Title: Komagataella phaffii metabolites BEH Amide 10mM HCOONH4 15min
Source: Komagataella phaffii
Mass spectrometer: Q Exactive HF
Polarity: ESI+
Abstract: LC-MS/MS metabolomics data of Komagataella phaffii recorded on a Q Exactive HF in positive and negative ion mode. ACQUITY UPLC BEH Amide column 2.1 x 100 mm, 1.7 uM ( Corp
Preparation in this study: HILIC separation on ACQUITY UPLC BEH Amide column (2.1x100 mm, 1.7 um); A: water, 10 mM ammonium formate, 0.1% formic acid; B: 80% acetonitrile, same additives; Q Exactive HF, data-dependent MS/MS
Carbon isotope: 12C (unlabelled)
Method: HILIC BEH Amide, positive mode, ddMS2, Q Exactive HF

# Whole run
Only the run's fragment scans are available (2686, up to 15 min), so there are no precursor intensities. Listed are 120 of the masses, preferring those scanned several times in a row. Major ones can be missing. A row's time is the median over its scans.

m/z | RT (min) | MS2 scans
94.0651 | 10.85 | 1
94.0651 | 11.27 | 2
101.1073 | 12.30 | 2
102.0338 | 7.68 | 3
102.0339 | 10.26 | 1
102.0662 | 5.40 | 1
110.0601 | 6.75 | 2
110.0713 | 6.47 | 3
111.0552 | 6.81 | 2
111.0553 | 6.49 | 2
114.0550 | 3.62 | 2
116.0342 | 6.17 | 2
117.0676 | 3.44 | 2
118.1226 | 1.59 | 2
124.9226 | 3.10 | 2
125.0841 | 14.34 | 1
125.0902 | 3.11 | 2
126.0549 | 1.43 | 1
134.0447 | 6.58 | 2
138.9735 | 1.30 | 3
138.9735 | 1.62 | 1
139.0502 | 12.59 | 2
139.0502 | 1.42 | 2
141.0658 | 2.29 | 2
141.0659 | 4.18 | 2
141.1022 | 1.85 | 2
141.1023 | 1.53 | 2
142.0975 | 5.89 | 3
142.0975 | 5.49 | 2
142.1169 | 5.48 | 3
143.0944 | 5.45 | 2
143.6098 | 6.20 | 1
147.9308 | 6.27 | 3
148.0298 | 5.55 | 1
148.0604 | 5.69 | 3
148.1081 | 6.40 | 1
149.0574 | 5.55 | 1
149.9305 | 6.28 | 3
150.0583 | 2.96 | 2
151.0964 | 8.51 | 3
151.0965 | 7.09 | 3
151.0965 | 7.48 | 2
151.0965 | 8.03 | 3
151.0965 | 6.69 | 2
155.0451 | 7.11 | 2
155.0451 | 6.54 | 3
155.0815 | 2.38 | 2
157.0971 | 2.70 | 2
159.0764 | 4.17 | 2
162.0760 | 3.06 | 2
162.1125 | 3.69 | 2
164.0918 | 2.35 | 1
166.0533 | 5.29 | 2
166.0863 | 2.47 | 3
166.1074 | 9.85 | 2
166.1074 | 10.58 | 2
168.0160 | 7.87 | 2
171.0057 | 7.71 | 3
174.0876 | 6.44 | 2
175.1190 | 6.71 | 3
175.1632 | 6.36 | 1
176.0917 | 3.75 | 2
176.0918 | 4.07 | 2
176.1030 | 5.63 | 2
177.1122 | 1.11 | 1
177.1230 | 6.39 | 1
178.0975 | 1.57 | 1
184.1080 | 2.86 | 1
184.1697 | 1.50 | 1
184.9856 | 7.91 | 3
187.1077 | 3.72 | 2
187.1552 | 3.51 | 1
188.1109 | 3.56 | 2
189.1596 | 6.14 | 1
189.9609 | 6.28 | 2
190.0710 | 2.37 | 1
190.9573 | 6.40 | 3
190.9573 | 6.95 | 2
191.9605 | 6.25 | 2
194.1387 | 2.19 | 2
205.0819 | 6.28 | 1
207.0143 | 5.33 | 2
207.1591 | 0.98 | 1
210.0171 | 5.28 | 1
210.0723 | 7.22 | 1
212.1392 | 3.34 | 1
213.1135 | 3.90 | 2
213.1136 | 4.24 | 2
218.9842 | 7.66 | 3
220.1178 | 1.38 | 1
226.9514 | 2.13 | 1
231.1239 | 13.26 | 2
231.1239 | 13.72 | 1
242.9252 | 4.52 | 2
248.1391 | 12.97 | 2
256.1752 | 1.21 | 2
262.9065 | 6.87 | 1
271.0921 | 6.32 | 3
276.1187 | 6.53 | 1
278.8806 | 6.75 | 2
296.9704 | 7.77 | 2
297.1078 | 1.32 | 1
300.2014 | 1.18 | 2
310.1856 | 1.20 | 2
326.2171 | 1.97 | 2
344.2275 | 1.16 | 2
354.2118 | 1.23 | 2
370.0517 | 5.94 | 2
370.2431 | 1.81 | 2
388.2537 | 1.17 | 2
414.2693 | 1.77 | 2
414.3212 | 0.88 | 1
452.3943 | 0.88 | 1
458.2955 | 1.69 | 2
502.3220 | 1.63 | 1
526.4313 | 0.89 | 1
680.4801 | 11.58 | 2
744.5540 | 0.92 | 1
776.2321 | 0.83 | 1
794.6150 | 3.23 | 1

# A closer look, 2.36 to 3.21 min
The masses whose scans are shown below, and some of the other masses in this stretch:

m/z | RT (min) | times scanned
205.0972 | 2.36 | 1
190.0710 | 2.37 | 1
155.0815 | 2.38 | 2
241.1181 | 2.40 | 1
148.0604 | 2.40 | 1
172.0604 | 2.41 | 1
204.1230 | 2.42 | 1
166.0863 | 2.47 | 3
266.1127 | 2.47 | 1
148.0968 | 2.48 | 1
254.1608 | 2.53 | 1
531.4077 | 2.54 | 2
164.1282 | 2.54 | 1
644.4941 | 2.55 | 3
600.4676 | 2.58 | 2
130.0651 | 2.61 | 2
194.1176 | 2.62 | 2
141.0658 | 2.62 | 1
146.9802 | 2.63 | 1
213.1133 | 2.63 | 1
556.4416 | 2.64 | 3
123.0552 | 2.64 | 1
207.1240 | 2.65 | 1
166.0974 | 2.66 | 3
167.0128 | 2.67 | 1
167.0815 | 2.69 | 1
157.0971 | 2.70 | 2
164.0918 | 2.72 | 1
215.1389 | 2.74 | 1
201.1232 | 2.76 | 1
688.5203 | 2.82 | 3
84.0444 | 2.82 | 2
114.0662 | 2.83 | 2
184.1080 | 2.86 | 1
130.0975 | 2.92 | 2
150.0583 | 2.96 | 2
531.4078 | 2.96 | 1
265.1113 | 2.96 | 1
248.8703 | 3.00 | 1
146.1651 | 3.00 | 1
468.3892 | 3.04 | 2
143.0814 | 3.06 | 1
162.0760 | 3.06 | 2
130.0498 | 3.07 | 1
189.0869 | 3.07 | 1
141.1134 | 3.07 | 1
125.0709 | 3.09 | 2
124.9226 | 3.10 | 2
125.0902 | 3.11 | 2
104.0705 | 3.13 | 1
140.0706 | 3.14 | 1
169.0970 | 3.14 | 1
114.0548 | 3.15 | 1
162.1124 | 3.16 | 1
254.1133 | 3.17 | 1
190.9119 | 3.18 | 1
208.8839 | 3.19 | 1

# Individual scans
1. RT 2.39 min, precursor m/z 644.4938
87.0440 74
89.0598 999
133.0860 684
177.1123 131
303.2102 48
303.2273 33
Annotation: Likely formula C32H66O11 ([M+NH4]+, ion C32H70NO11+). (p = 0.86). Likely class: Organooxygen compounds.
Ranked candidates for C32H66O11 [M+NH4]+:
20% CCCCCCCCCCCCOCCOCCOCCOCCOCCOCCOCCOCCOCCOCCO
6% CC(C)CC(C)CC(CC(C)C)OCCOCCOCCOCCOCCOCCOCCOCCOCCOCCO
4% CCCCCCCCCCC(C)OCCOCCOCCOCCOCCOCCOCCOCCOCCOCCO (in silico)
70% none of these
Annotated peaks:
87.0440: C4H7O2+
89.0598: C4H9O2+
133.0860: C6H13O3+
177.1123: C8H17O4+
303.2102: C23H27+

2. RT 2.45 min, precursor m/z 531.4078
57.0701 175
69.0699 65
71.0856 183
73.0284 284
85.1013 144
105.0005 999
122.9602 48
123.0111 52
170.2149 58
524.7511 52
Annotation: [M+H]+ of C30H58O5S; probably CCCCCCCCCCCCOC(=O)CCSCCC(=O)OCCCCCCC(O)CCCCC or a near isomer. (p = 0.83).
Annotated peaks:
57.0701: C4H9+
69.0699: C5H9+
71.0856: C5H11+
73.0284: C3H5O2+
85.1013: C6H13+
105.0005: C3H5O2S+
123.0111: C3H7O3S+

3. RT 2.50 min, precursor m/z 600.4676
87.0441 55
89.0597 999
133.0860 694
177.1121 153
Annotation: [M+NH4]+ of C30H62O10: Polidocanol, CCCCCCCCCCCCOCCOCCOCCOCCOCCOCCOCCOCCOCCO, or an isomer much like it. (p = 0.92). Likely class: Organooxygen compounds.
Ranked candidates for C30H62O10 [M+NH4]+:
42% Polidocanol, CCCCCCCCCCCCOCCOCCOCCOCCOCCOCCOCCOCCOCCO
58% none of these
Annotated peaks:
87.0441: C4H7O2+
89.0597: C4H9O2+
133.0860: C6H13O3+
177.1121: C8H17O4+

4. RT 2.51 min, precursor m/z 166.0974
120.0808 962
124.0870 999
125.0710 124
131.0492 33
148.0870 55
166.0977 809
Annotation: The ion is C8H12N3O+. (p = 0.99).
Annotated peaks:
124.0870: C6H10N3+
125.0710: C6H9N2O+
148.0870: C8H10N3+
166.0977: precursor

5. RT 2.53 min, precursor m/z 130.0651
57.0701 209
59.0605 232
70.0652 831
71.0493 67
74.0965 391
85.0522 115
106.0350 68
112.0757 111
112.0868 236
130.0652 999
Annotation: Best ion formula, uncertain: C9H8N+.

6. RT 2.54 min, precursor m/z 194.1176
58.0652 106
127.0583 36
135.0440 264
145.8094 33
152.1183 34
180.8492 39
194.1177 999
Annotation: Likely formula C11H15NO2 ([M+H]+, ion C11H16NO2+). (p = 0.95).
Ranked candidates for C11H15NO2 [M+H]+:
13% 1,3-Benzodioxolylbutanamine, CCC(N)Cc1ccc2c(c1)OCO2
87% none of these
Annotated peaks:
58.0652: C3H8N+
135.0440: C8H7O2+
194.1177: precursor

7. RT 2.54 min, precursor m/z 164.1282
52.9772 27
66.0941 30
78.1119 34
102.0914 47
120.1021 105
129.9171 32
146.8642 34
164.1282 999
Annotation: Likely formula C7H17NO3 ([M+H]+, ion C7H18NO3+).

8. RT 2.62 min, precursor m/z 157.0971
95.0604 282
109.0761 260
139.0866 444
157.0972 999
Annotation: Likely formula C7H12N2O2 ([M+H]+, ion C7H13N2O2+). (p = 0.98).
Ranked candidates for C7H12N2O2 [M+H]+:
12% Cn1cncc1CC(O)CO (in silico)
3% Cc1[nH]cnc1CC(O)CO (in silico)
3% Cn1cnc(CC(O)CO)c1 (in silico)
82% none of these
Annotated peaks:
95.0604: C5H7N2+
109.0761: C6H9N2+
139.0866: C7H11N2O+
157.0972: precursor

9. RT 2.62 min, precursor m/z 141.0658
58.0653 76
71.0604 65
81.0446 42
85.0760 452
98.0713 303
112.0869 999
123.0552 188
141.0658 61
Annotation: Likely formula C6H8N2O2 ([M+H]+, ion C6H9N2O2+).

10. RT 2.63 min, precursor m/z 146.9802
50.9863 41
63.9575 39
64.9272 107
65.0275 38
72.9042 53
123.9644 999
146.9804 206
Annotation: Reads as magnesium adduct ion (MgC2H4N2O2Cl+). (p = 0.69)

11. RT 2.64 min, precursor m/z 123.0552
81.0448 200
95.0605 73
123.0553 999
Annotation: Likely formula C6H6N2O ([M+H]+, ion C6H7N2O+). (p = 0.87).
Ranked candidates:
22% 2-Acetylpyrazine, CC(=O)c1cnccn1 as [M+H]+
6% imidazole propionate, O=C(O)CCc1c[nH]cn1 as [M+H-H2O]+
5% 1-pyrimidin-2-ylethenol, C=C(O)c1ncccn1 as [M+H]+
67% none of these
Annotated peaks:
81.0448: C4H5N2+
95.0605: C5H7N2+
123.0553: precursor

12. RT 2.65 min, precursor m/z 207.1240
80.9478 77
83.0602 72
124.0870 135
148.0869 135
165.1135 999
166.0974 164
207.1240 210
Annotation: Likely formula C10H14N4O ([M+H]+, ion C10H15N4O+). (p = 0.80).
Annotated peaks:
83.0602: C4H7N2+
124.0870: C6H10N3+
148.0869: C8H10N3+
165.1135: C8H13N4+
166.0974: C8H12N3O+
207.1240: precursor

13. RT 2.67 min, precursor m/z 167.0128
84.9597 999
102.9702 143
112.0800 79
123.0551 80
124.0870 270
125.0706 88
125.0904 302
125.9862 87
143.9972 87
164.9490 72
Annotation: Reads as calcium adduct ion (CaC5H7N2O2+). (p = 0.89)

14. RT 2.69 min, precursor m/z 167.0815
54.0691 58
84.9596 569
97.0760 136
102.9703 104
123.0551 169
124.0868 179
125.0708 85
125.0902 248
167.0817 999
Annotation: Mass differences fit C2H2O to 125.0708. Fragments with one fitting formula: 125.0708 C6H9N2O+, 123.0551 C6H7N2O+, 97.0760 C5H9N2+. No confident formula. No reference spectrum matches.

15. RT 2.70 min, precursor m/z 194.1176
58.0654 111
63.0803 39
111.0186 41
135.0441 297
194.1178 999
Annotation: Likely formula C11H15NO2 ([M+H]+, ion C11H16NO2+). (p = 0.93).
Ranked candidates for C11H15NO2 [M+H]+:
14% 1,3-Benzodioxolylbutanamine, CCC(N)Cc1ccc2c(c1)OCO2
86% none of these
Annotated peaks:
58.0654: C3H8N+
135.0441: C8H7O2+
194.1178: precursor

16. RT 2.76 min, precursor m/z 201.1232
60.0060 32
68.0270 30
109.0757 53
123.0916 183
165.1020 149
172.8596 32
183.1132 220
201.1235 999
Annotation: The ion is C9H17N2O3+. (p = 0.99).
Annotated peaks:
109.0757: C6H9N2+
123.0916: C7H11N2+
165.1020: C9H13N2O+
183.1132: C9H15N2O2+
201.1235: precursor

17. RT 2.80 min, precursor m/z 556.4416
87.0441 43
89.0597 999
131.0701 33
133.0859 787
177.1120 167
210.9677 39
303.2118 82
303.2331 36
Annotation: Tentatively Octaethylene glycol monododecyl ether, CCCCCCCCCCCCOCCOCCOCCOCCOCCOCCOCCOCCO or a related isomer (C28H58O9, [M+NH4]+). (p = 0.52).
Ranked candidates for C28H58O9 [M+NH4]+:
33% Octaethylene glycol monododecyl ether, CCCCCCCCCCCCOCCOCCOCCOCCOCCOCCOCCOCCO
67% none of these
Annotated peaks:
87.0441: C4H7O2+
89.0597: C4H9O2+
133.0859: C6H13O3+
177.1120: C8H17O4+

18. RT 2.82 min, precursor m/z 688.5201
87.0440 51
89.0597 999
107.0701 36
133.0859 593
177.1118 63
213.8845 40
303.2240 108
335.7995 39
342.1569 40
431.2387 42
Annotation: Likely formula C34H70O12 ([M+NH4]+, ion C34H74NO12+). (p = 0.85).
Ranked candidates for C34H70O12 [M+NH4]+:
18% CCCCCCCCCCCCOCCOCCOCCOCCOCCOCCOCCOCCOCCOCCOCCO
4% CCCCCCCCCCC(C)OCCOCCOCCOCCOCCOCCOCCOCCOCCOCCOCCO (in silico)
78% none of these
Annotated peaks:
87.0440: C4H7O2+
89.0597: C4H9O2+
133.0859: C6H13O3+
177.1118: C8H17O4+

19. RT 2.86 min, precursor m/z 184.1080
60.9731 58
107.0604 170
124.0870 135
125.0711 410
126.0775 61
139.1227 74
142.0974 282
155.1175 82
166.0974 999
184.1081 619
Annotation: Likely formula C8H13N3O2 ([M+H]+, ion C8H14N3O2+). (p = 0.91).
Ranked candidates for C8H13N3O2 [M+H]+:
21% N-[(2S)-1-hydroxy-3-(1H-imidazol-5-yl)propan-2-yl]acetamide, CC(=O)NC(CO)Cc1c[nH]cn1 (in silico)
79% none of these
Annotated peaks:
107.0604: C6H7N2+
124.0870: C6H10N3+
125.0711: C6H9N2O+
142.0974: C6H12N3O+
166.0974: C8H12N3O+
184.1081: precursor

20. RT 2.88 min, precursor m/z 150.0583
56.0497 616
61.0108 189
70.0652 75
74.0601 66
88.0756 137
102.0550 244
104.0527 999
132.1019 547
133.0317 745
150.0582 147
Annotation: Methionine, C5H11NO2S, [M+H]+, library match (level 2). SMILES CSCCC(N)C(=O)O.
Annotated peaks:
56.0497: C3H6N+
61.0108: C2H5S+
74.0601: C3H8NO+
102.0550: C4H8NO2+
104.0527: C4H10NS+
133.0317: C5H9O2S+
150.0582: precursor

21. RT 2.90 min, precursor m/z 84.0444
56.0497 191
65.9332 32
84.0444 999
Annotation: Likely formula C4H5NO ([M+H]+, ion C4H6NO+). This scan alone may not settle the call. (p = 0.84).
Annotated peaks:
56.0497: C3H6N+
84.0444: precursor

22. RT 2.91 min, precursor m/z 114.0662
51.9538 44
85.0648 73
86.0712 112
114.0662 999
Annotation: Likely formula C4H7N3O ([M+H]+, ion C4H8N3O+).

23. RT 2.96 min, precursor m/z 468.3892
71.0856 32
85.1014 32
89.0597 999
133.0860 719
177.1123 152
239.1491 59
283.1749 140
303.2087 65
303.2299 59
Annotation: Likely formula C24H50O7 ([M+NH4]+, ion C24H54NO7+). (p = 0.82). Likely class: Organooxygen compounds.
Ranked candidates for C24H50O7 [M+NH4]+:
21% Hexaethylene glycol monododecyl ether, CCCCCCCCCCCCOCCOCCOCCOCCOCCOCCO
5% CCCCCCCCCCC(C)OCCOCCOCCOCCOCCOCCO (in silico)
74% none of these
Annotated peaks:
239.1491: C10H23O6+
283.1749: C12H27O7+

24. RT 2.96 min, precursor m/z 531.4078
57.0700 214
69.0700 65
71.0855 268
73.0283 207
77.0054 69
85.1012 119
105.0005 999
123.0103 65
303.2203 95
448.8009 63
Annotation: [M+H]+ of C30H58O5S; probably CCCCCCCCCCCCOC(=O)CCSCCC(=O)OCCCCCCC(O)CCCCC or a near isomer. (p = 0.84). Likely class: Carboxylic acids and derivatives.
Annotated peaks:
57.0700: C4H9+
69.0700: C5H9+
71.0855: C5H11+
73.0283: C3H5O2+
77.0054: C2H5OS+
85.1012: C6H13+
105.0005: C3H5O2S+
123.0103: C3H7O3S+

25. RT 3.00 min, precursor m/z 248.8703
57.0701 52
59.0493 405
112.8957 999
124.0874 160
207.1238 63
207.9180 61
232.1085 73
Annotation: No confident formula. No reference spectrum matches.

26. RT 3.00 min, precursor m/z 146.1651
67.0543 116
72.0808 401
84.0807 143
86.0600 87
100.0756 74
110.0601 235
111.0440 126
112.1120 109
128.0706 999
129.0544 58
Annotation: [M+H]+ of C7H19N3; best candidate, uncertain: spermidine, NCCCCNCCCN. Much of the strong signal is not assigned to this ion.

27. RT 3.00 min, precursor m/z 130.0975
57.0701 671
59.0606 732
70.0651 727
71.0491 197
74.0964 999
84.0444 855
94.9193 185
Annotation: Likely formula C5H11N3O ([M+H]+, ion C5H12N3O+). (p = 0.70).
Annotated peaks:
57.0701: C4H9+
59.0606: C2H7N2+
70.0651: C4H8N+
71.0491: C4H7O+
74.0964: C4H12N+
84.0444: C4H6NO+

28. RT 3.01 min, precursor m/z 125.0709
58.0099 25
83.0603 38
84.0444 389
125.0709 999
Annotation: The ion is C6H9N2O+. (p = 0.99).
Annotated peaks:
83.0603: C4H7N2+
84.0444: C4H6NO+
125.0709: precursor

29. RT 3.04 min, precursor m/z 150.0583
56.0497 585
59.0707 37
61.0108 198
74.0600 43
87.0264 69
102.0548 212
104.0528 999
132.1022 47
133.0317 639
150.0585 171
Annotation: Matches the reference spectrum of Methionine. Formula C5H11NO2S, ion [M+H]+, structure CSCCC(N)C(=O)O.
Annotated peaks:
56.0497: C3H6N+
61.0108: C2H5S+
74.0600: C3H8NO+
87.0264: C4H7S+
102.0548: C4H8NO2+
104.0528: C4H10NS+
133.0317: C5H9O2S+
150.0585: precursor

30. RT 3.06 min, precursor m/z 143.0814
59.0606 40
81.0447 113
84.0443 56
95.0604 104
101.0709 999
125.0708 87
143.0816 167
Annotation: The ion is C6H11N2O2+. (p = 1.00).
Annotated peaks:
59.0606: C2H7N2+
81.0447: C4H5N2+
84.0443: C4H6NO+
95.0604: C5H7N2+
101.0709: C4H9N2O+
125.0708: C6H9N2O+
143.0816: precursor

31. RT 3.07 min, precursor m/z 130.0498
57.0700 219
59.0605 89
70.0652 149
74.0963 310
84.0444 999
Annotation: The ion is C5H8NO3+. Possibly formed in the source. (p = 1.00).
Annotated peaks:
84.0444: C4H6NO+

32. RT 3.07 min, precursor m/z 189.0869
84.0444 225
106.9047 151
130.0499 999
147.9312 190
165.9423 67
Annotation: Tentatively Aceglutamide, CC(=O)NC(CCC(N)=O)C(=O)O or a related isomer (C7H12N2O4, [M+H]+). (p = 0.52).
Ranked candidates for C7H12N2O4 [M+H]+:
48% Aceglutamide, CC(=O)NC(CCC(N)=O)C(=O)O
52% none of these
Annotated peaks:
84.0444: C4H6NO+
130.0499: C5H8NO3+

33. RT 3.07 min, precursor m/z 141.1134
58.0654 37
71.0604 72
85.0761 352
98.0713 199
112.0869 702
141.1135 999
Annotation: Putatively Methenamine (C6H12N4, [M+H]+): C1N2CN3CN1CN(C2)C3.
Annotated peaks:
58.0654: C3H8N+
71.0604: C3H7N2+
85.0761: C4H9N2+
98.0713: C4H8N3+
112.0869: C5H10N3+
141.1135: precursor

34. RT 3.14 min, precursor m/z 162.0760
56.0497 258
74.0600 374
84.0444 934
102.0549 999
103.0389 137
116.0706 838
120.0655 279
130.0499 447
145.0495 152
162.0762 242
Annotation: Likely Glutamic acid gamma methyl ester, COC(=O)CCC(N)C(=O)O (C6H11NO4, [M+H]+). (p = 0.83). Likely class: Carboxylic acids and derivatives.
Ranked candidates for C6H11NO4 [M+H]+:
83% Glutamic acid gamma methyl ester, COC(=O)CCC(N)C(=O)O
17% none of these
Annotated peaks:
56.0497: C3H6N+
74.0600: C3H8NO+
84.0444: C4H6NO+
102.0549: C4H8NO2+
103.0389: C4H7O3+
116.0706: C5H10NO2+
120.0655: C4H10NO3+
130.0499: C5H8NO3+
145.0495: C6H9O4+
162.0762: precursor

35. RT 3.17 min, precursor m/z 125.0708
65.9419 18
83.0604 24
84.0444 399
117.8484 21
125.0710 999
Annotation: The ion is C6H9N2O+. (p = 0.99).
Annotated peaks:
83.0604: C4H7N2+
84.0444: C4H6NO+
125.0710: precursor

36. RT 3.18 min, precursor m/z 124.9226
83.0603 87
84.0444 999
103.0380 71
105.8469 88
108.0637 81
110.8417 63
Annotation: No confident formula. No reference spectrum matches.

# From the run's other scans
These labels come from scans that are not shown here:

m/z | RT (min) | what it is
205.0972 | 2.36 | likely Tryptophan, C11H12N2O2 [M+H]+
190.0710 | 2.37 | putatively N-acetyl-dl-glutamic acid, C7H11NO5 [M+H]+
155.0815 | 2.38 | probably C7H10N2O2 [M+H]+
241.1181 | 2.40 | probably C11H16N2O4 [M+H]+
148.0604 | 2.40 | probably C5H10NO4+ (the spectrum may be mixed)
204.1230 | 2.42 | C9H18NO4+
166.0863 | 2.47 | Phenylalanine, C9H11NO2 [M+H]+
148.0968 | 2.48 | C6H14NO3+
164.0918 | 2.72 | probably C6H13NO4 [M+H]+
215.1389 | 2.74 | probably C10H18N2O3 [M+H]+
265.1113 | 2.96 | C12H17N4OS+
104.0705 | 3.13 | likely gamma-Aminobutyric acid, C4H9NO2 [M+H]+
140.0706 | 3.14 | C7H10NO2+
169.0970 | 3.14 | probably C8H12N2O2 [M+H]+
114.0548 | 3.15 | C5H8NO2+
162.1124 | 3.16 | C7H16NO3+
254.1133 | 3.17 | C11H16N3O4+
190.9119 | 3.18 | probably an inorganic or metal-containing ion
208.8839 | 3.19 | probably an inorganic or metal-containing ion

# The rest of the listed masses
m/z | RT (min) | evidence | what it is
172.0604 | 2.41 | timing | probably [M+H-H2O]+ of the molecule that gives 190.0710 (putatively N-acetyl-dl-glutamic acid)
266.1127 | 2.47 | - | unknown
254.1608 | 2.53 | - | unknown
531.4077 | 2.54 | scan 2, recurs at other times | likely CCCCCCCCCCCCOC(=O)CCSCCC(=O)OCCCCCCC(O)CCCCC or an isomer, C30H58O5S [M+H]+, usually a lab contaminant (perhaps background, or a peak's tail)
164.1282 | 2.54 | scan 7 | probably C7H17NO3 [M+H]+
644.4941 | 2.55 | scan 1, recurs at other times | probably C32H66O11 [M+NH4]+ (perhaps background, or a peak's tail)
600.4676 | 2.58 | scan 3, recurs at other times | Polidocanol or an isomer, C30H62O10 [M+NH4]+, usually a lab contaminant (perhaps background, or a peak's tail)
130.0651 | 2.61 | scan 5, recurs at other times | tentatively C9H8N+ (perhaps background, or a peak's tail)
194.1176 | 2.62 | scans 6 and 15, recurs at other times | probably C11H15NO2 [M+H]+ (perhaps background, or a peak's tail)
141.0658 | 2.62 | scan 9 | probably C6H8N2O2 [M+H]+
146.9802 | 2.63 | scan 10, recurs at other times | probably a magnesium adduct ion (perhaps background, or a peak's tail)
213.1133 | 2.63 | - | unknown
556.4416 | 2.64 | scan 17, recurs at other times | tentatively Octaethylene glycol monododecyl ether or an isomer, C28H58O9 [M+NH4]+, usually a lab contaminant (perhaps background, or a peak's tail)
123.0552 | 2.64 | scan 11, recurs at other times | probably C6H6N2O [M+H]+ (perhaps background, or a peak's tail)
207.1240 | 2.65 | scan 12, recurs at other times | probably C10H14N4O [M+H]+ (perhaps background, or a peak's tail)
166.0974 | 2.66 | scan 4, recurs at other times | C8H12N3O+ (perhaps background, or a peak's tail)
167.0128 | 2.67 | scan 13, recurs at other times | probably a calcium adduct ion (perhaps background, or a peak's tail)
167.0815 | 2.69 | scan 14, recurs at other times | unknown (perhaps background, or a peak's tail)
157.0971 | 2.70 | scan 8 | probably C7H12N2O2 [M+H]+
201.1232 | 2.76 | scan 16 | C9H17N2O3+
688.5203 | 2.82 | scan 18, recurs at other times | probably C34H70O12 [M+NH4]+ (perhaps background, or a peak's tail)
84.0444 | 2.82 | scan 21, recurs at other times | probably C4H5NO [M+H]+ (perhaps background, or a peak's tail)
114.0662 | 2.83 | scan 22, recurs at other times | probably C4H7N3O [M+H]+ (perhaps background, or a peak's tail)
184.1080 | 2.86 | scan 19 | probably C8H13N3O2 [M+H]+
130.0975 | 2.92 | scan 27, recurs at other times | probably C5H11N3O [M+H]+ (perhaps background, or a peak's tail)
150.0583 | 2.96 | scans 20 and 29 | putatively Methionine, C5H11NO2S [M+H]+
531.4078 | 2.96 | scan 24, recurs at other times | likely CCCCCCCCCCCCOC(=O)CCSCCC(=O)OCCCCCCC(O)CCCCC or an isomer, C30H58O5S [M+H]+, usually a lab contaminant (perhaps background, or a peak's tail)
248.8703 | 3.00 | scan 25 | unknown
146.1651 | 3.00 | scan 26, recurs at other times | tentatively spermidine, C7H19N3 [M+H]+ (the spectrum may be mixed) (perhaps background, or a peak's tail)
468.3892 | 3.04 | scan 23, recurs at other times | probably C24H50O7 [M+NH4]+ (perhaps background, or a peak's tail)
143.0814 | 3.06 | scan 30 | C6H11N2O2+
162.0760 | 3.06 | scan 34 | likely Glutamic acid gamma methyl ester, C6H11NO4 [M+H]+
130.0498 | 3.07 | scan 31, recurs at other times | C5H8NO3+ (perhaps background, or a peak's tail)
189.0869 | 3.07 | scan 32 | tentatively Aceglutamide or an isomer, C7H12N2O4 [M+H]+
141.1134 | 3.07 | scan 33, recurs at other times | putatively Methenamine, C6H12N4 [M+H]+, usually a lab contaminant (perhaps background, or a peak's tail)
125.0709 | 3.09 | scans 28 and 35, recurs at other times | C6H9N2O+ (perhaps background, or a peak's tail)
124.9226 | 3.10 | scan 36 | unknown
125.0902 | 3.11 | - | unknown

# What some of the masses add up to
- At 2.37 min, 2 masses probably come from one molecule, putatively N-acetyl-dl-glutamic acid (C7H11NO5): 190.0710 [M+H]+ and 172.0604 [M+H-H2O]+.